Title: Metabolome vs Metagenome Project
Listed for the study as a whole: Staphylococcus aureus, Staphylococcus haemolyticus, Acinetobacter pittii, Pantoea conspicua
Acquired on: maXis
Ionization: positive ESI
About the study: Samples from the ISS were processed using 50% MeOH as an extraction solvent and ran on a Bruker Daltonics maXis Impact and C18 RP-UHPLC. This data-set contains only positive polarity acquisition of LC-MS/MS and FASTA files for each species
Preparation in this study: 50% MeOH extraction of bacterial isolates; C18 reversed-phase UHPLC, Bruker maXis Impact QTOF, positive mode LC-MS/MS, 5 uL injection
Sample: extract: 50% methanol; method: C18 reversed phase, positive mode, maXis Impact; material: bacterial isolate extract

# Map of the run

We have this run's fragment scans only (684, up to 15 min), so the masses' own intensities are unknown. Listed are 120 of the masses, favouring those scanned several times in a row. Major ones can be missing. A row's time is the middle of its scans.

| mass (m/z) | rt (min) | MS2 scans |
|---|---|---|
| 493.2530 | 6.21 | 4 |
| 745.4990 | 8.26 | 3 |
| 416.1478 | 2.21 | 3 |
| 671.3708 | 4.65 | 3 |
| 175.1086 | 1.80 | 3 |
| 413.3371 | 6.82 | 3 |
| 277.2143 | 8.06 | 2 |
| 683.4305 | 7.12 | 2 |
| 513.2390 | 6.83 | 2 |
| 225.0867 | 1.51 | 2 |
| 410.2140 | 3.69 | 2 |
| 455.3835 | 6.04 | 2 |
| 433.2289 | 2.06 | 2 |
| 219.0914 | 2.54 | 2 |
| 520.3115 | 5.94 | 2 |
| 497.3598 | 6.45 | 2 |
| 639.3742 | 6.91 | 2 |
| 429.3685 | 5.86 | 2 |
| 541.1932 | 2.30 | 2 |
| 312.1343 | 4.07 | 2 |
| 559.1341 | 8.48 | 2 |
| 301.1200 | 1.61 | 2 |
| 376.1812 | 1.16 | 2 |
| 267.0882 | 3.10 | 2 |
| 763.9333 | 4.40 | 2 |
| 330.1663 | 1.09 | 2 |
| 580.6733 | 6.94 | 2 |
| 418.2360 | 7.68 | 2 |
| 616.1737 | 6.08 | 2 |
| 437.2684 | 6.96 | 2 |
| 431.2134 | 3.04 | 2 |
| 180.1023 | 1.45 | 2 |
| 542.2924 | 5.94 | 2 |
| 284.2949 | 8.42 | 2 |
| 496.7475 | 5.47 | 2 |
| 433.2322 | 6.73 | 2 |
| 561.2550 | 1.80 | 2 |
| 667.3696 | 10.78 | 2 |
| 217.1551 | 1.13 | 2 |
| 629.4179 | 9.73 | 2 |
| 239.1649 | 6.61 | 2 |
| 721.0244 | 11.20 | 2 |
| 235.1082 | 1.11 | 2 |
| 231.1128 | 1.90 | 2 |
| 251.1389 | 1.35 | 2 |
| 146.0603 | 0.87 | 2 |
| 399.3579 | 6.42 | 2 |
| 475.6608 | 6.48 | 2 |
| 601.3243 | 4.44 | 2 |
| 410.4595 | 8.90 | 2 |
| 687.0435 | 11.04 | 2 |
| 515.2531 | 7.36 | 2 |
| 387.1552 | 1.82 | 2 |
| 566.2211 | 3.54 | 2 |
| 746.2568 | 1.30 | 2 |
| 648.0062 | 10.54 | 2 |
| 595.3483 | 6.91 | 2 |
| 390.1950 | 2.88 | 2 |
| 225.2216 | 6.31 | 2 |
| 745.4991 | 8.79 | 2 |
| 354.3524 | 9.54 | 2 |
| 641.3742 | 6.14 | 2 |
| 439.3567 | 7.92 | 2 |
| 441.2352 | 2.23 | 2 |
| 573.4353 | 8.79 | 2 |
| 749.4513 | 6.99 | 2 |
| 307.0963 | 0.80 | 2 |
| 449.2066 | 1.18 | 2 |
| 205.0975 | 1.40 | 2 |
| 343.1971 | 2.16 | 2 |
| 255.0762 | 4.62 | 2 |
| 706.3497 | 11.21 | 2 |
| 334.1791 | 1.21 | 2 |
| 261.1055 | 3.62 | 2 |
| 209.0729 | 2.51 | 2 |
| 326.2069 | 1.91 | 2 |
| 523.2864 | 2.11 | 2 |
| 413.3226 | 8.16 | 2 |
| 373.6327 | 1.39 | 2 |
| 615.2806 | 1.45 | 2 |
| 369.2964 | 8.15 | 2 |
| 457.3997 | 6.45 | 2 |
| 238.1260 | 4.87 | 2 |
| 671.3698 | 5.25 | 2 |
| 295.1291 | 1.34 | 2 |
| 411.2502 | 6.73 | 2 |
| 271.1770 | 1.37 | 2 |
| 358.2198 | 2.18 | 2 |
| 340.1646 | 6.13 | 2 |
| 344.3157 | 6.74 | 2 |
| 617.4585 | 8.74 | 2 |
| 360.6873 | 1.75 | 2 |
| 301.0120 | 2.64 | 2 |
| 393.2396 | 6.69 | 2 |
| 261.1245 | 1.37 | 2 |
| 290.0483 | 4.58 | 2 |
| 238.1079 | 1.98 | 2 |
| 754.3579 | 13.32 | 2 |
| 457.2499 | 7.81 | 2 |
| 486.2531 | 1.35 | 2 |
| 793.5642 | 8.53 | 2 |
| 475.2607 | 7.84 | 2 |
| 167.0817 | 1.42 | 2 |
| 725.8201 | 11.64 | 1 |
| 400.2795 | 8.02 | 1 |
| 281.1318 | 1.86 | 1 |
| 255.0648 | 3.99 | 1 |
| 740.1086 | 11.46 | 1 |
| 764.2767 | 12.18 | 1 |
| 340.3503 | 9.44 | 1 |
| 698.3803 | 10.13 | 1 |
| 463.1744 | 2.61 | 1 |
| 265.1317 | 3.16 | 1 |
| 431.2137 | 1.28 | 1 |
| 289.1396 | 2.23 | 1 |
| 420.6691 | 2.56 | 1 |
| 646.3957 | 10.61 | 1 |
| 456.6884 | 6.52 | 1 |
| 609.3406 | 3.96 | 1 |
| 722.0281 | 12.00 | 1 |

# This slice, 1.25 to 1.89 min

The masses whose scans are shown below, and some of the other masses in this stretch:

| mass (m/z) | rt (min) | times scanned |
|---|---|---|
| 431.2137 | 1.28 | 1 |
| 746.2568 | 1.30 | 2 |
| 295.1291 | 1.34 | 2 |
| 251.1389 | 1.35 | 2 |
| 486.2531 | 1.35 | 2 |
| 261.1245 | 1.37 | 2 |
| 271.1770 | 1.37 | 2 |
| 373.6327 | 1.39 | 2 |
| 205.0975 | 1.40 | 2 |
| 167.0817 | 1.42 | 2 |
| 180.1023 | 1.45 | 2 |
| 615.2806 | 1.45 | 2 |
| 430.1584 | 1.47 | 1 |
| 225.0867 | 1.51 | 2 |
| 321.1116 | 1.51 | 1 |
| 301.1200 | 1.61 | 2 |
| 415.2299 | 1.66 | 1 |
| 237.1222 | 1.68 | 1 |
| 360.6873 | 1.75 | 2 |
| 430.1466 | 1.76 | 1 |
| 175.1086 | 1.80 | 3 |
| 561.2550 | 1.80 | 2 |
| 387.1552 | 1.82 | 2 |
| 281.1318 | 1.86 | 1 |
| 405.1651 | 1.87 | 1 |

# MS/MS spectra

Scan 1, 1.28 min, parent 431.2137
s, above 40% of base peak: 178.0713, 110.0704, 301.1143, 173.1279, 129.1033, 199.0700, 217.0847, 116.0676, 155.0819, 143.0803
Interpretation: Ion formula probably C18H31N4O8+. This spectrum alone may not be enough to confirm it.
Fragment ions:
- m/z 301.1143 C11H17N4O6+
- m/z 217.0847 C13H13O3+
- m/z 199.0700 C8H11N2O4+
- m/z 178.0713 C6H12NO5+
- m/z 173.1279 C8H17N2O2+
- m/z 155.0819 C7H11N2O2+
- m/z 110.0704 C5H8N3+

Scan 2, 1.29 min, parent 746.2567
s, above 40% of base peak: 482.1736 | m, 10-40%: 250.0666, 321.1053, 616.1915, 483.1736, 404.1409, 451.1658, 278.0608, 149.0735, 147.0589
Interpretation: Formula C28H48N3O16PS ([M+H]+), rings plus double bonds: 7. No structure assigned.
Fragment ions:
- m/z 149.0735 C5H13N2OS+
- m/z 147.0589 C5H11N2OS+

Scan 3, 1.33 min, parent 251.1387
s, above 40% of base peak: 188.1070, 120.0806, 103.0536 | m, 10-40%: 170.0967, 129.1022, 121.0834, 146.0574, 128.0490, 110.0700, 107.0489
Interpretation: C13H19N2O3+; most likely C13H18N2O3 as [M+H]+. No structure assigned.
Fragment ions:
- m/z 188.1070 C12H14NO+ loss of CH5NO2
- m/z 170.0967 C12H12N+
- m/z 129.1022 C6H13N2O+
- m/z 128.0490 C9H6N+
- m/z 120.0806 C8H10N+
- m/z 107.0489 C7H7O+
- m/z 103.0536 C8H7+

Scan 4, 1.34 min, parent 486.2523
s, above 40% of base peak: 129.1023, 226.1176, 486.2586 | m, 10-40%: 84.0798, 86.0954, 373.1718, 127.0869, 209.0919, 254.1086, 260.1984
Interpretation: By mass alone: 129.1023 C6H13N2O+, 127.0869 C6H11N2O+, 86.0954 C5H12N+, 84.0798 C5H10N+. Possible markers: 86.0954 (leucine or isoleucine immonium), 84.0798 (lysine or pipecolate immonium).

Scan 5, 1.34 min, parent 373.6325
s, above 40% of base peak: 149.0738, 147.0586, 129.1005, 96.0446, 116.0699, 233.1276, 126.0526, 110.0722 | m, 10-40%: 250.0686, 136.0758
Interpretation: By mass alone: 136.0758 C8H10NO+, 116.0699 C5H10NO2+, 96.0446 C5H6NO+. Possible markers: 136.0758 (tyrosine immonium).

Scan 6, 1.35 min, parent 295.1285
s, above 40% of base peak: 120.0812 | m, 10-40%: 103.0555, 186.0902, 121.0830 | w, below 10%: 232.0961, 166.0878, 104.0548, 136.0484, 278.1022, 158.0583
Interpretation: Tentatively Glutamylphenylalanine, NC(CCC(=O)NC(Cc1ccccc1)C(=O)O)C(=O)O (C14H18N2O5, [M+H]+). Class: Carboxylic acids and derivatives.
Chance of each structure for C14H18N2O5 [M+H]+:
- Glutamylphenylalanine, NC(CCC(=O)NC(Cc1ccccc1)C(=O)O)C(=O)O: 0.58
- something else: 0.42
Fragment ions:
- m/z 278.1022 C14H16NO5+ loss of NH3
- m/z 232.0961 C13H14NO3+ loss of CH5NO2
- m/z 186.0902 C12H12NO+
- m/z 120.0812 C8H10N+

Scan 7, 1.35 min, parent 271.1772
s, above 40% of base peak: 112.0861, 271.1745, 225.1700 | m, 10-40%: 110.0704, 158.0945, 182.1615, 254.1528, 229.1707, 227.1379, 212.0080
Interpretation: Formula candidates: C12H23N4O3+ 0.88. If right, neutral C12H22N4O3, [M+H]+. Under C12H23N4O3+: fragments: 227.1379 C11H19N2O3+, 225.1700 C11H21N4O+, 112.0861 C5H10N3+, 110.0704 C5H8N3+.

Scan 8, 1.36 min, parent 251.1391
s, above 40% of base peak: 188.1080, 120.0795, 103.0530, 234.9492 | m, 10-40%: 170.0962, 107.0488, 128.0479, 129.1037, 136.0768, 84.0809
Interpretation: Ion formula probably C13H19N2O3+.

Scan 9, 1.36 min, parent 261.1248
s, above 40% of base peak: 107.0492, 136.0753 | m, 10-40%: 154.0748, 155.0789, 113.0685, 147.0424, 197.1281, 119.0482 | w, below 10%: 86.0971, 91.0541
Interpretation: [M+H]+ of C14H16N2O3; probably cyclo(tyrosyl-prolyl), O=C1NC(Cc2ccc(O)cc2)C(=O)N2CCCC12 or a near isomer. Class: Carboxylic acids and derivatives.
Fragment ions:
- m/z 136.0753 C8H10NO+
- m/z 119.0482 C8H7O+
- m/z 107.0492 C7H7O+
- m/z 91.0541 C7H7+
- m/z 86.0971 C5H12N+

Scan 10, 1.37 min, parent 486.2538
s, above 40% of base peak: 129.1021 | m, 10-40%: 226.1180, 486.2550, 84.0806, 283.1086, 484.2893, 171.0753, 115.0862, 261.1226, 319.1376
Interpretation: By mass alone: 115.0862 C5H11N2O+, 84.0806 C5H10N+. Possible markers: 84.0806 (lysine or pipecolate immonium). Formula candidates: C25H36N5O3S+ 0.13.

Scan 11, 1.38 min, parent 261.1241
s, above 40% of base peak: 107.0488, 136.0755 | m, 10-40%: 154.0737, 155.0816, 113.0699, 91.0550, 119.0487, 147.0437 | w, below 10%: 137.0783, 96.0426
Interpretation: C14H16N2O3, [M+H]+: cyclo(tyrosyl-prolyl) or an isomer (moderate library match). O=C1C(Cc2ccc(O)cc2)N=C(O)C2CCCN12.
Fragment ions:
- m/z 155.0816 C7H11N2O2+
- m/z 154.0737 C7H10N2O2+•
- m/z 147.0437 C9H7O2+
- m/z 136.0755 C8H10NO+
- m/z 119.0487 C8H7O+
- m/z 113.0699 C5H9N2O+
- m/z 107.0488 C7H7O+
- m/z 91.0550 C7H7+

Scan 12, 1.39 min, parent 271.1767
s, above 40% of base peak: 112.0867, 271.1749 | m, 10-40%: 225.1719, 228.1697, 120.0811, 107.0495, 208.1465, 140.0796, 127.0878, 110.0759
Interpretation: Mass differences fit HNCO to 228.1697, CH2O2 to 225.1719. By mass alone: 120.0811 C8H10N+, 107.0495 C7H7O+. Possible markers: 120.0811 (phenylalanine immonium). Formula candidates: C12H23N4O3+ 0.16.

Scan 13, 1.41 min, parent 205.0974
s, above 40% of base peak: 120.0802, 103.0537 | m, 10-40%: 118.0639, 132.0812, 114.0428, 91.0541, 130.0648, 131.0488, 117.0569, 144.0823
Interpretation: The ion is C11H13N2O2+. Class: Carboxylic acids and derivatives.
Fragment ions:
- m/z 132.0812 C9H10N+ loss of C2H3NO2
- m/z 131.0488 C9H7O+ loss of C2H6N2O
- m/z 130.0648 C9H8N+ loss of C2H5NO2
- m/z 120.0802 C8H10N+ loss of C3H3NO2
- m/z 117.0569 C8H7N+•
- m/z 103.0537 C8H7+
- m/z 91.0541 C7H7+

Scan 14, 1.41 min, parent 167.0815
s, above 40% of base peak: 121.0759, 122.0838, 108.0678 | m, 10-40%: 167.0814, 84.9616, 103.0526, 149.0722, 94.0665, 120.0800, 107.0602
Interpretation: C8H11N2O2+; most likely C8H10N2O2 as [M+H]+. No structure assigned.
Fragment ions:
- m/z 167.0814 precursor
- m/z 122.0838 C7H10N2+•
- m/z 121.0759 C7H9N2+ loss of CH2O2
- m/z 108.0678 C6H8N2+•
- m/z 107.0602 C6H7N2+ loss of C2H4O2

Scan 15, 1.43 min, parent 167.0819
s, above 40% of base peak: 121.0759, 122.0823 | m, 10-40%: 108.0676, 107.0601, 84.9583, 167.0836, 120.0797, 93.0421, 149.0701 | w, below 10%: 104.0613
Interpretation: C8H11N2O2+; most likely C8H10N2O2 as [M+H]+. No structure assigned.
Chance of each structure for C8H10N2O2 [M+H]+:
- 5,7,8,9-tetrahydrooxepino[3,4-b]pyrazin-8-ol, OC1COCc2nccnc2C1: 0.14
- something else: 0.86
Fragment ions:
- m/z 149.0701 C8H9N2O+ loss of H2O
- m/z 121.0759 C7H9N2+ loss of CH2O2
- m/z 108.0676 C6H8N2+•
- m/z 107.0601 C6H7N2+ loss of C2H4O2

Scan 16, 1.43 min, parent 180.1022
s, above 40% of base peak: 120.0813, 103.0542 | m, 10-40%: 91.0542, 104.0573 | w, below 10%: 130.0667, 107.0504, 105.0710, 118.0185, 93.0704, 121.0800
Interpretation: C10H14NO2+; most likely C10H13NO2 as [M+H]+. No structure assigned.
Fragment ions:
- m/z 120.0813 C8H10N+ loss of C2H4O2
- m/z 103.0542 C8H7+ loss of C2H7NO2
- m/z 93.0704 C7H9+ loss of C3H5NO2
- m/z 91.0542 C7H7+ loss of C3H7NO2

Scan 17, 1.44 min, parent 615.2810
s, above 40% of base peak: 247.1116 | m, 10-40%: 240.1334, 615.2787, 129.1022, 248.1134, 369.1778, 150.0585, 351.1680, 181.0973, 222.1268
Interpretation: C26H43N6O9S+; most likely C26H42N6O9S as [M+H]+. No structure assigned.
Chance of each structure for C26H42N6O9S [M+H]+:
- CSCCC(NC(=O)C1CCCN1C(=O)C(CCC(=O)O)NC(=O)C(CCCCN)NC(=O)C1CCC(=O)N1)C(=O)O (in silico): 0.23
- something else: 0.77
Fragment ions:
- m/z 615.2787 precursor
- m/z 240.1334 C11H18N3O3+
- m/z 181.0973 C9H13N2O2+
- m/z 150.0585 C5H12NO2S+
- m/z 129.1022 C6H13N2O+

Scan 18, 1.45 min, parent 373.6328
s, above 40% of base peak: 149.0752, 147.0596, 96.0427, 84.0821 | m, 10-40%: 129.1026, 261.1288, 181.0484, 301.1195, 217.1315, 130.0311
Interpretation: By mass alone: 129.1026 C6H13N2O+.

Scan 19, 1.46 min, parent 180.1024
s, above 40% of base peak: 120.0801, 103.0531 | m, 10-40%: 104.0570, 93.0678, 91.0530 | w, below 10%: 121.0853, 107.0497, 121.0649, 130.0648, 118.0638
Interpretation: The ion is C10H14NO2+. This scan alone may not settle the call.

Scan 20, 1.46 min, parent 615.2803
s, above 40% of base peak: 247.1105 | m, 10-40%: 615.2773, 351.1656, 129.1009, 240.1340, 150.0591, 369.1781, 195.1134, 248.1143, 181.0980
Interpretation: C26H43N6O9S+; most likely C26H42N6O9S as [M+H]+. No structure assigned. Class: Polypeptides.
Chance of each structure for C26H42N6O9S [M+H]+:
- CSCCC(NC(=O)C1CCCN1C(=O)C(CCC(=O)O)NC(=O)C(CCCCN)NC(=O)C1CCC(=O)N1)C(=O)O (in silico): 0.23
- something else: 0.77
Fragment ions:
- m/z 615.2773 precursor
- m/z 240.1340 C11H18N3O3+
- m/z 195.1134 C10H15N2O2+
- m/z 181.0980 C9H13N2O2+
- m/z 150.0591 C5H12NO2S+

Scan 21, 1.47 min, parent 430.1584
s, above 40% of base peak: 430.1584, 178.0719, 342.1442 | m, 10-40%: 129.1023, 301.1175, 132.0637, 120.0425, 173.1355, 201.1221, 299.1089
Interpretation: By mass alone: 129.1023 C6H13N2O+.

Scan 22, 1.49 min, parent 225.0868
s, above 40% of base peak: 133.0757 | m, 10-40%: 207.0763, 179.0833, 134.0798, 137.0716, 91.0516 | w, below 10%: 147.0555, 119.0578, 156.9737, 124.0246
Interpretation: C10H13N2O4+; most likely C10H12N2O4 as [M+H]+. No structure assigned.
Chance of each structure for C10H12N2O4 [M+H]+:
- 3-[5-(2-carboxyethyl)pyrazin-2-yl]propanoic acid, O=C(O)CCc1cnc(CCC(=O)O)cn1: 0.38
- something else: 0.62
Fragment ions:
- m/z 207.0763 C10H11N2O3+ loss of H2O
- m/z 147.0555 C8H7N2O+ loss of C2H6O3
- m/z 137.0716 C7H9N2O+ loss of C3H4O3
- m/z 133.0757 C8H9N2+ loss of C2H4O4

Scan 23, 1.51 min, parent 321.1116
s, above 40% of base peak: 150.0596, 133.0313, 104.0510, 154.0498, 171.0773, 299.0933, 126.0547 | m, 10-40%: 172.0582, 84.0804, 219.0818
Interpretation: C12H21N2O6S+; most likely C12H20N2O6S as [M+H]+. No structure assigned.
Chance of each structure for C12H20N2O6S [M+H]+:
- CCC(=O)NC(CC(=O)O)C(=O)NC(CCSC)C(=O)O (in silico): 0.05
- CSCCC(NC(=O)C(CCC(=O)O)NC(C)=O)C(=O)O (in silico): 0.03
- CSCCC(NC(=O)C(C)NC(=O)CCC(=O)O)C(=O)O (in silico): 0.03
- something else: 0.89
Fragment ions:
- m/z 171.0773 C7H11N2O3+
- m/z 154.0498 C7H8NO3+
- m/z 133.0313 C5H9O2S+
- m/z 126.0547 C6H8NO2+
- m/z 84.0804 C5H10N+

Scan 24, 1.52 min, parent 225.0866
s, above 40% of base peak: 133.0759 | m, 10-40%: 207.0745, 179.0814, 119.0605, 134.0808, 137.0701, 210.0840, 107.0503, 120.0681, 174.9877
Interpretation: C10H13N2O4+; most likely C10H12N2O4 as [M+H]+. No structure assigned.
Chance of each structure for C10H12N2O4 [M+H]+:
- 3-[5-(2-carboxyethyl)pyrazin-2-yl]propanoic acid, O=C(O)CCc1cnc(CCC(=O)O)cn1: 0.38
- 2-[4-(carboxymethylamino)anilino]acetic acid, O=C(O)CNc1ccc(NCC(=O)O)cc1: 0.03
- something else: 0.59
Fragment ions:
- m/z 179.0814 C9H11N2O2+ loss of CH2O2
- m/z 137.0701 C7H9N2O+ loss of C3H4O3
- m/z 133.0759 C8H9N2+ loss of C2H4O4
- m/z 120.0681 C7H8N2+•
- m/z 119.0605 C7H7N2+

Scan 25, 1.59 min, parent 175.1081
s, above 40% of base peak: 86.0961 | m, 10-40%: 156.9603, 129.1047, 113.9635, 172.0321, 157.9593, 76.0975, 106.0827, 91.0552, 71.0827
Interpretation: Ion formula probably C7H15N2O3+. Some main peaks are unassigned, so the spectrum may be mixed.

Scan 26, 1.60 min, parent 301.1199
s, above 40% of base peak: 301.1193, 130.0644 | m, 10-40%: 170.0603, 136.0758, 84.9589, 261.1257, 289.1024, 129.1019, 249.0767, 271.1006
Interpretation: By mass alone: 136.0758 C8H10NO+, 130.0644 C9H8N+. Possible markers: 136.0758 (tyrosine immonium), 130.0644 (indole methylene). Formula candidates: C16H17N2O4+ 0.14.

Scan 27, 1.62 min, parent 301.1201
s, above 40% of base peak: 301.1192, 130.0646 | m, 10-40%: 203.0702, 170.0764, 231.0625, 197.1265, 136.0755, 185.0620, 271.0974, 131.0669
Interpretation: By mass alone: 130.0646 C9H8N+. Possible markers: 130.0646 (indole methylene).

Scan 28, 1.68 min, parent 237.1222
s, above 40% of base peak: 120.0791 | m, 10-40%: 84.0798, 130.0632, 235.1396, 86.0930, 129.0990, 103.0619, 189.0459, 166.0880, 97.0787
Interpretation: Ion formula probably C12H17N2O3+. This scan alone may not settle the call. Some main peaks are unassigned, so the spectrum may be mixed.

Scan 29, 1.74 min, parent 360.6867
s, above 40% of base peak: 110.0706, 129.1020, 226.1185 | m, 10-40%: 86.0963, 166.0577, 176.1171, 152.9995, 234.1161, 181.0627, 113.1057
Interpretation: By mass alone: 110.0706 C5H8N3+, 86.0963 C5H12N+. Possible markers: 110.0706 (histidine immonium), 86.0963 (leucine or isoleucine immonium).

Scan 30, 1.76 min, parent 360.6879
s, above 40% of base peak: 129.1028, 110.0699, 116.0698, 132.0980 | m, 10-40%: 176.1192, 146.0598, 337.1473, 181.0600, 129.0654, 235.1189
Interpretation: By mass alone: 129.1028 C6H13N2O+, 129.0654 C5H9N2O2+, 116.0698 C5H10NO2+.

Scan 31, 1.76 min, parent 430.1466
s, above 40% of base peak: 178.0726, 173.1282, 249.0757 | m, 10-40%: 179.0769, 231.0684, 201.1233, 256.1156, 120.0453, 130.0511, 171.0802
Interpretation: Not annotated.

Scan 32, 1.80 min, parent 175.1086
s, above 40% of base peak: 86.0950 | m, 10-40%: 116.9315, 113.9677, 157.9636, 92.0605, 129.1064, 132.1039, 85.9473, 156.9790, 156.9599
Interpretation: The ion is C7H15N2O3+. This scan alone may not settle the call. Some main peaks are unassigned, so the spectrum may be mixed.

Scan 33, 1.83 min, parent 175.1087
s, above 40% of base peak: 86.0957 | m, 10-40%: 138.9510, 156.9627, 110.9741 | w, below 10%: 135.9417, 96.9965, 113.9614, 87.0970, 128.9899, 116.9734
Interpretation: The ion is C7H15N2O3+. This scan alone may not settle the call.
Fragment ions:
- m/z 86.0957 C5H12N+ loss of C2H3NO3

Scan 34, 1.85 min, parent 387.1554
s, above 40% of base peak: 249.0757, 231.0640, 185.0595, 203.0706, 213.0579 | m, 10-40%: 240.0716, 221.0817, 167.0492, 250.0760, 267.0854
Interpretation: Ion formula probably C20H23N2O6+.
Fragment ions:
- m/z 267.0854 C13H15O6+
- m/z 249.0757 C13H13O5+
- m/z 231.0640 C13H11O4+
- m/z 221.0817 C12H13O4+
- m/z 203.0706 C12H11O3+
- m/z 185.0595 C12H9O2+
- m/z 167.0492 C12H7O+

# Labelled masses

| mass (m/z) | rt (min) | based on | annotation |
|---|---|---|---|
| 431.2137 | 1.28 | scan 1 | tentatively C18H31N4O8+ |
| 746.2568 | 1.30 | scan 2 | probably C28H48N3O16PS [M+H]+ |
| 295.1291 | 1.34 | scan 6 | tentatively Glutamylphenylalanine, C14H18N2O5 [M+H]+ |
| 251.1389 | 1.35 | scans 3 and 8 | probably C13H18N2O3 [M+H]+ |
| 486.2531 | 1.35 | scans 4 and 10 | unassigned |
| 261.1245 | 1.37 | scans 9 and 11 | likely cyclo(tyrosyl-prolyl) or an isomer, C14H16N2O3 [M+H]+ |
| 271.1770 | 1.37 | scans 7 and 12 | unassigned |
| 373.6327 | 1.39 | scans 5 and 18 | unassigned |
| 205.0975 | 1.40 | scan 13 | C11H13N2O2+ |
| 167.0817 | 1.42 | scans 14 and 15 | probably C8H10N2O2 [M+H]+ |
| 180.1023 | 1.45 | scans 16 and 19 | probably C10H13NO2 [M+H]+ |
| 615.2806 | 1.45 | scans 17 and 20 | probably C26H42N6O9S [M+H]+ |
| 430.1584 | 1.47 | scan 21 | unassigned |
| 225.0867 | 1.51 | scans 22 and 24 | probably C10H12N2O4 [M+H]+ |
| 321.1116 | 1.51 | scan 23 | probably C12H20N2O6S [M+H]+ |
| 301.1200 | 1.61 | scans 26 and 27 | unassigned |
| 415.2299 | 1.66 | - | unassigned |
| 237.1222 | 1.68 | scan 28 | tentatively C12H17N2O3+ (the spectrum may be mixed) |
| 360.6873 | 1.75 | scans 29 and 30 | unassigned |
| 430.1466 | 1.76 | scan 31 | unassigned |
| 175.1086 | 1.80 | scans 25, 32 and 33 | tentatively C7H15N2O3+ (the spectrum may be mixed) |
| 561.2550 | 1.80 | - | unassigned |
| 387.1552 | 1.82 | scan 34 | tentatively C20H23N2O6+ |
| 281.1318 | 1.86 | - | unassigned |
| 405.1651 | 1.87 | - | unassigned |